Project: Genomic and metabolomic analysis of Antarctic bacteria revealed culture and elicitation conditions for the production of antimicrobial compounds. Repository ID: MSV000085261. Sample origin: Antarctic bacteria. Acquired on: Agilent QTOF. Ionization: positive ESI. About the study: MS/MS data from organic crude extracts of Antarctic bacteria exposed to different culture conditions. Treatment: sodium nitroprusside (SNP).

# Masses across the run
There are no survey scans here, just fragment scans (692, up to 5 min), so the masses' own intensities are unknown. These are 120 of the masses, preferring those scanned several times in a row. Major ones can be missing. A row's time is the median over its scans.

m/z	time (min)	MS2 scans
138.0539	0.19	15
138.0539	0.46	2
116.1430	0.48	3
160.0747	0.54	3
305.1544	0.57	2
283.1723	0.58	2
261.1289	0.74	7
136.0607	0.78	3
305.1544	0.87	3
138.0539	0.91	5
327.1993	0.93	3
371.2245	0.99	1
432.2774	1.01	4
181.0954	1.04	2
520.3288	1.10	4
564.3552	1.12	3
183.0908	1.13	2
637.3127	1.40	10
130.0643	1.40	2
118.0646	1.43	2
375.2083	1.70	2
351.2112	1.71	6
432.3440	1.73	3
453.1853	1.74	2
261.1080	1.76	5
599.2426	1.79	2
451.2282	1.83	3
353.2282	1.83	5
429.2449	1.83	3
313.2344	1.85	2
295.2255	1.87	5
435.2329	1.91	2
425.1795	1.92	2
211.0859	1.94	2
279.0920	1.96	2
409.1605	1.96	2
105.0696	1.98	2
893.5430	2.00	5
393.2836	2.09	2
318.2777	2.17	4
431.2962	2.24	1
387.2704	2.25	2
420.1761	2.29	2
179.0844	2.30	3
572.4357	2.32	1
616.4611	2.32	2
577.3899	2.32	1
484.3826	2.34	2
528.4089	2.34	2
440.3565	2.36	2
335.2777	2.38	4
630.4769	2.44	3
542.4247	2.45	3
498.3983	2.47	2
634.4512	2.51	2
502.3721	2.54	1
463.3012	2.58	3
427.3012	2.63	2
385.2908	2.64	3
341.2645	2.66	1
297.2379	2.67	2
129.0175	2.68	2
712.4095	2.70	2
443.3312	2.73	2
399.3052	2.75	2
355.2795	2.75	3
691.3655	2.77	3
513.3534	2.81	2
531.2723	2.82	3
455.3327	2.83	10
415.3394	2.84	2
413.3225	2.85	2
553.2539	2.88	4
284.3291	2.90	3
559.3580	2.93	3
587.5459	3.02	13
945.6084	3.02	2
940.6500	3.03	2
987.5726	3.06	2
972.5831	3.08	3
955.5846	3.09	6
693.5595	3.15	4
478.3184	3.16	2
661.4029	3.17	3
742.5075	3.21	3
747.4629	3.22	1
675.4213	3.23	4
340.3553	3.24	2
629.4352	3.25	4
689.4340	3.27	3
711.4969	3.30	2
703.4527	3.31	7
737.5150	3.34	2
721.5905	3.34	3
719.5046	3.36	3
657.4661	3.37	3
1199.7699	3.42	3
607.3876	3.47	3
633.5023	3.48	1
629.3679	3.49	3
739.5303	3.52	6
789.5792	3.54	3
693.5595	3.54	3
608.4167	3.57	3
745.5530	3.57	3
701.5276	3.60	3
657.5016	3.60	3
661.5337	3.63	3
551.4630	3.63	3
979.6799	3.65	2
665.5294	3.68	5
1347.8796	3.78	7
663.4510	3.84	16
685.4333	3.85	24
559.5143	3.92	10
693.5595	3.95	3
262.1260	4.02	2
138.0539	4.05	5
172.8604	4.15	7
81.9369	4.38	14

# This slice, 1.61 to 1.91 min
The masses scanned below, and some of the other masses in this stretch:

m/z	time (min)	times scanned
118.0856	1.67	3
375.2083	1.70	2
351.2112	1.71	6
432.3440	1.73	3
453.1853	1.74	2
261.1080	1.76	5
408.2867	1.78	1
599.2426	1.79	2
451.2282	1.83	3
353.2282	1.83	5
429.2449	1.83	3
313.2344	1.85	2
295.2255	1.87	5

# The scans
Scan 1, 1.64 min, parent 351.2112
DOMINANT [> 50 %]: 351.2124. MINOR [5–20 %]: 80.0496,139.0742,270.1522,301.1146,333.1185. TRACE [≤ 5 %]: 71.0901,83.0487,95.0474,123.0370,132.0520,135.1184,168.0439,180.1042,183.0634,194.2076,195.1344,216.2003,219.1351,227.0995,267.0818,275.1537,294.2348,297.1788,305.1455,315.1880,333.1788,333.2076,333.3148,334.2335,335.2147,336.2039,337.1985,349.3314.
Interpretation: Losses from the precursor: 2 H2O to 315.1880, 3 H2O to 297.1788. By mass alone: 80.0496 C5H6N+.

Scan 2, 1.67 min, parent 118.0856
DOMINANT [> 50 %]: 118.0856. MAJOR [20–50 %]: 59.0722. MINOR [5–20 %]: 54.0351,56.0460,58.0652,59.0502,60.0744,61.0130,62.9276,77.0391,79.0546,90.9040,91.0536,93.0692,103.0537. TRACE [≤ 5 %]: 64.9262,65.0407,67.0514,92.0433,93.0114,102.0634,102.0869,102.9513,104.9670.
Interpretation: Tentative composition C5H12NO2+.

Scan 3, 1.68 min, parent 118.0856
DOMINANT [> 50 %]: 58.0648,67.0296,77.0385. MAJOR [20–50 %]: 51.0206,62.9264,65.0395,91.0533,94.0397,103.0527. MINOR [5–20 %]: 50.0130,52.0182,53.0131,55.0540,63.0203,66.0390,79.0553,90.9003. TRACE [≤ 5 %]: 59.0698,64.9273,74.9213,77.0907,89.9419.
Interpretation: Ion formula C5H12NO2+; adduct and structure open. Much of the strong signal is not assigned to this ion.

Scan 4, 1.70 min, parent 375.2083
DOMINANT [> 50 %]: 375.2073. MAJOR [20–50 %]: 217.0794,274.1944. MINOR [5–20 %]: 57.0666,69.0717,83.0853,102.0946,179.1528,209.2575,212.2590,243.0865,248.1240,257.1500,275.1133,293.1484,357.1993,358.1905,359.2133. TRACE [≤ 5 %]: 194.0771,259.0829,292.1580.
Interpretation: Losses from the precursor: H2O to 357.1993. By mass alone: 83.0853 C6H11+.

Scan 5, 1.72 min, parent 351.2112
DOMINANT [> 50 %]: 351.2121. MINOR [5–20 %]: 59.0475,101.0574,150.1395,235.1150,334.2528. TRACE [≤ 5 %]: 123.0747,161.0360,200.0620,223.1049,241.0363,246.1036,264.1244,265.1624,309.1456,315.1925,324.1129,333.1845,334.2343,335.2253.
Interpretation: Losses from the precursor: 2 H2O to 315.1925. By mass alone: 59.0475 C3H7O+.

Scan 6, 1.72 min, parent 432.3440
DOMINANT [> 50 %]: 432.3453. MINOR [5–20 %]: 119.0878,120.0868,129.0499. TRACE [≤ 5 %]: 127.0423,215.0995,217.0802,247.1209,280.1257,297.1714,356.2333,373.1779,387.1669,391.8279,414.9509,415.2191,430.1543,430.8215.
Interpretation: Tentative composition C27H46NO3+. This scan alone may not settle the call.

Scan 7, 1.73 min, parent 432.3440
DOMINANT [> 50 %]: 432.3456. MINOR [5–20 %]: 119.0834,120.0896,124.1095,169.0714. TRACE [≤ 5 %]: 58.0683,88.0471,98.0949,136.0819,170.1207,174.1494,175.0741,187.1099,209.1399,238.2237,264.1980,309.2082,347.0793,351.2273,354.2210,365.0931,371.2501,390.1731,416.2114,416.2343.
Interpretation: Tentative composition C27H46NO3+. This scan alone may not settle the call.

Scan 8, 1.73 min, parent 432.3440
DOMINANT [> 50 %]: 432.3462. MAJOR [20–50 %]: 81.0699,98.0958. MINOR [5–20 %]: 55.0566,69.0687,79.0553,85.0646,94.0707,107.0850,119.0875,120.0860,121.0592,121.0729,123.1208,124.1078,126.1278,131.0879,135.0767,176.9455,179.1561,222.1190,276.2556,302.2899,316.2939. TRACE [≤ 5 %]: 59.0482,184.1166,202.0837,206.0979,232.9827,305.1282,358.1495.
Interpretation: Ion formula C27H46NO3+; adduct and structure open.
Peak formulas, by exact mass:
  m/z 432.3462 C27H46NO3+ precursor
  m/z 202.0837 C12H12NO2+
  m/z 126.1278 C8H16N+
  m/z 107.0850 C8H11+
  m/z 98.0958 C6H12N+
  m/z 85.0646 C5H9O+
  m/z 81.0699 C6H9+
  m/z 79.0553 C6H7+
  m/z 69.0687 C5H9+
  m/z 59.0482 C3H7O+

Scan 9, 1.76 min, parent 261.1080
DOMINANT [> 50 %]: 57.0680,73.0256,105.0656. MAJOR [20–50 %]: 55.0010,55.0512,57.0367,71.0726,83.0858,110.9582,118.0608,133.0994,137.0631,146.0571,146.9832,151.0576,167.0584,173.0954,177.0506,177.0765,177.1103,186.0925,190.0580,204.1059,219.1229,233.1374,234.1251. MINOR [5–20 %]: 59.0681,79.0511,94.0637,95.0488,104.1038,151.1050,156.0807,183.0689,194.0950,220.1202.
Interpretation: By mass alone: 156.0807 C11H10N+, 83.0858 C6H11+.

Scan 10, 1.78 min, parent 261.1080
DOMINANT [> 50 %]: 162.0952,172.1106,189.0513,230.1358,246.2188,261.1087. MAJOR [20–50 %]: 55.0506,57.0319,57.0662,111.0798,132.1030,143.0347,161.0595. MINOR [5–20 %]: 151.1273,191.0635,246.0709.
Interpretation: By mass alone: 132.1030 C6H14NO2+, 57.0319 C3H5O+.

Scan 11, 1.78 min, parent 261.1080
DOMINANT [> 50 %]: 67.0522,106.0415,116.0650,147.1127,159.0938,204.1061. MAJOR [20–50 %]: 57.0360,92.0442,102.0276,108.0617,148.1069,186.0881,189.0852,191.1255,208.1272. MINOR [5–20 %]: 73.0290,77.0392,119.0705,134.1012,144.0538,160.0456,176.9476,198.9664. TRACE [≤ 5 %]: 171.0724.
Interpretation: By mass alone: 77.0392 C6H5+, 73.0290 C3H5O2+.

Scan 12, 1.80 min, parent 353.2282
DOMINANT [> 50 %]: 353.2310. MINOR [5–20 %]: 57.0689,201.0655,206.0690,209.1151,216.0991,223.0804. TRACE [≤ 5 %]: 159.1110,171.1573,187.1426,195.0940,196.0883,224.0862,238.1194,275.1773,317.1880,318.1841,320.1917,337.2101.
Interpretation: Tentative composition C18H34NaO5+. This scan alone may not settle the call.

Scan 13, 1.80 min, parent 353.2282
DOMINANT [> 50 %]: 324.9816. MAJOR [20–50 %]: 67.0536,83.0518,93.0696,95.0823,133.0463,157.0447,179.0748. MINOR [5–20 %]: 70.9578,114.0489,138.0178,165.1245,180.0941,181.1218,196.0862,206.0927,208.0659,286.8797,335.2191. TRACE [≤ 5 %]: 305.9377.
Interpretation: Tentative composition C18H34NaO5+. This scan alone may not settle the call. Much of the strong signal is not assigned to this ion.

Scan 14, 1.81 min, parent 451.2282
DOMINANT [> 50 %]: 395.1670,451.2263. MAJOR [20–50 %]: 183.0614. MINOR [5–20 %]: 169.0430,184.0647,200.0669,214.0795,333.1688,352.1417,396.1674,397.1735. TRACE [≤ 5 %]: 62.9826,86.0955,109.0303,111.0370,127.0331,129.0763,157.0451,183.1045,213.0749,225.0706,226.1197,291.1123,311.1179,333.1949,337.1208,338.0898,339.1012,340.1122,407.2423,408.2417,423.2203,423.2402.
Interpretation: Ion C22H36NaO8+, likely [M+Na]+ of C22H36O8; structure open. Another ion of the same compound would help confirm this.
Peak formulas, by exact mass:
  m/z 451.2263 C22H36NaO8+ precursor
  m/z 407.2423 C21H36NaO6+ (loss of CO2)
  m/z 395.1670 C18H28NaO8+ (loss of C4H8)
  m/z 339.1012 C14H20NaO8+
  m/z 183.0614 C7H12NaO4+

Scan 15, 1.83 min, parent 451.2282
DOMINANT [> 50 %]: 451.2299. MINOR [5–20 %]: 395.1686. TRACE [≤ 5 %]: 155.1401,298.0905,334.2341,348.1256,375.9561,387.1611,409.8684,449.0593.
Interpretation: Ion formula C22H36NaO8+; adduct and structure open. Another ion of the same compound would help confirm this.

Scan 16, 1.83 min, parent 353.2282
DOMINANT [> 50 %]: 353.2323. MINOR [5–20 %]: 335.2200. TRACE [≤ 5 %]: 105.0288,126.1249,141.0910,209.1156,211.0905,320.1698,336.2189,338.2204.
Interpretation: Tentative composition C18H34NaO5+. This scan alone may not settle the call.
Peak formulas, by exact mass:
  m/z 353.2323 C18H34NaO5+ precursor
  m/z 335.2200 C18H32NaO4+ (loss of H2O)
  m/z 209.1156 C10H18NaO3+
  m/z 141.0910 C8H13O2+

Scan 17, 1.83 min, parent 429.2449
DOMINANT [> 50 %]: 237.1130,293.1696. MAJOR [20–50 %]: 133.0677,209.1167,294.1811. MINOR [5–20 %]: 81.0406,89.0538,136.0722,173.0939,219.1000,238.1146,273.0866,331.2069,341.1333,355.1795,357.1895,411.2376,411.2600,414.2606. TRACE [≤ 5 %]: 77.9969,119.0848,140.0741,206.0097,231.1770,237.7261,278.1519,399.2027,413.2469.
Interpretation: Appears at about the same time as scan 14, and the two masses fit one molecule, C22H36O8, as [M+Na]+ there and [M+H]+ here. That would make the ion C22H37O8+.
Peak formulas, by exact mass:
  m/z 411.2376 C22H35O7+ (loss of H2O)
  m/z 357.1895 C18H29O7+ (loss of C4H8O)
  m/z 237.1130 C13H17O4+
  m/z 219.1000 C13H15O3+
  m/z 209.1167 C12H17O3+
  m/z 173.0939 C12H13O+

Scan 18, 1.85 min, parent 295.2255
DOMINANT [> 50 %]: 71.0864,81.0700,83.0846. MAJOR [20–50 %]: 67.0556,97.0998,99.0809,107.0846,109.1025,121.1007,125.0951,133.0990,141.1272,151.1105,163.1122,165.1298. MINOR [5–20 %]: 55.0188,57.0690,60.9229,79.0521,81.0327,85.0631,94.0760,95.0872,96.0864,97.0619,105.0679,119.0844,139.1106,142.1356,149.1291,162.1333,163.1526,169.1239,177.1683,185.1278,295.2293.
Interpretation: Ion formula C18H31O3+; adduct and structure open. This scan alone may not settle the call.
Peak formulas, by exact mass:
  m/z 295.2293 C18H31O3+ precursor
  m/z 163.1122 C11H15O+
  m/z 151.1105 C10H15O+
  m/z 141.1272 C9H17O+
  m/z 139.1106 C9H15O+
  m/z 125.0951 C8H13O+
  m/z 121.1007 C9H13+
  m/z 119.0844 C9H11+
  m/z 107.0846 C8H11+
  m/z 99.0809 C6H11O+
  m/z 97.0998 C7H13+
  m/z 85.0631 C5H9O+
  m/z 83.0846 C6H11+
  m/z 81.0700 C6H9+
  m/z 81.0327 C5H5O+
  m/z 71.0864 C5H11+
  m/z 67.0556 C5H7+
  m/z 57.0690 C4H9+
  m/z 55.0188 C3H3O+

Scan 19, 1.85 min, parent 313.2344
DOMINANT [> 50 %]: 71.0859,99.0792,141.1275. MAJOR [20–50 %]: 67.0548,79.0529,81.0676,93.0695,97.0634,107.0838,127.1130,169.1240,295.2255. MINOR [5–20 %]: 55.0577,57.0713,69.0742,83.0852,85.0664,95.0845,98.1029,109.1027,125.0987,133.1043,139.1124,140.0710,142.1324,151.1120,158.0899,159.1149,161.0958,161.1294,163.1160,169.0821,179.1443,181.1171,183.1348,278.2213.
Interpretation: Ion C18H33O4+, likely [M+H]+ of C18H32O4; structure open.
Peak formulas, by exact mass:
  m/z 295.2255 C18H31O3+ (loss of H2O)
  m/z 161.0958 C11H13O+
  m/z 159.1149 C12H15+
  m/z 151.1120 C10H15O+
  m/z 141.1275 C9H17O+
  m/z 139.1124 C9H15O+
  m/z 107.0838 C8H11+
  m/z 99.0792 C6H11O+
  m/z 97.0634 C6H9O+
  m/z 95.0845 C7H11+
  m/z 93.0695 C7H9+
  m/z 83.0852 C6H11+
  m/z 79.0529 C6H7+
  m/z 71.0859 C5H11+
  m/z 67.0548 C5H7+
  m/z 57.0713 C4H9+

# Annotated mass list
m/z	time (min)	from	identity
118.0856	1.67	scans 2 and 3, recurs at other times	tentatively C5H12NO2+ (perhaps background, or a peak's tail)
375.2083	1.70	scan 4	not assigned
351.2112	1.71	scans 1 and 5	not assigned
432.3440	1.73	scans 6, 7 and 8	tentatively C27H46NO3+
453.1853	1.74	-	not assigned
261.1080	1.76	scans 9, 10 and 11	not assigned
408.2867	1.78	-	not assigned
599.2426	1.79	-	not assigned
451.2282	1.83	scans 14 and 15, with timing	probably [M+Na]+ of the molecule that gives 429.2449 (C22H36O8)
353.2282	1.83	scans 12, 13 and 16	tentatively C18H34NaO5+
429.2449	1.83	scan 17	probably C22H36O8 [M+H]+
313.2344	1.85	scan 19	probably C18H32O4 [M+H]+
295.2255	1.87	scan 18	probably C18H31O3+

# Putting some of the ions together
- At 1.83 min, 2 masses probably come from one molecule, C22H36O8: 429.2449 [M+H]+ and 451.2282 [M+Na]+.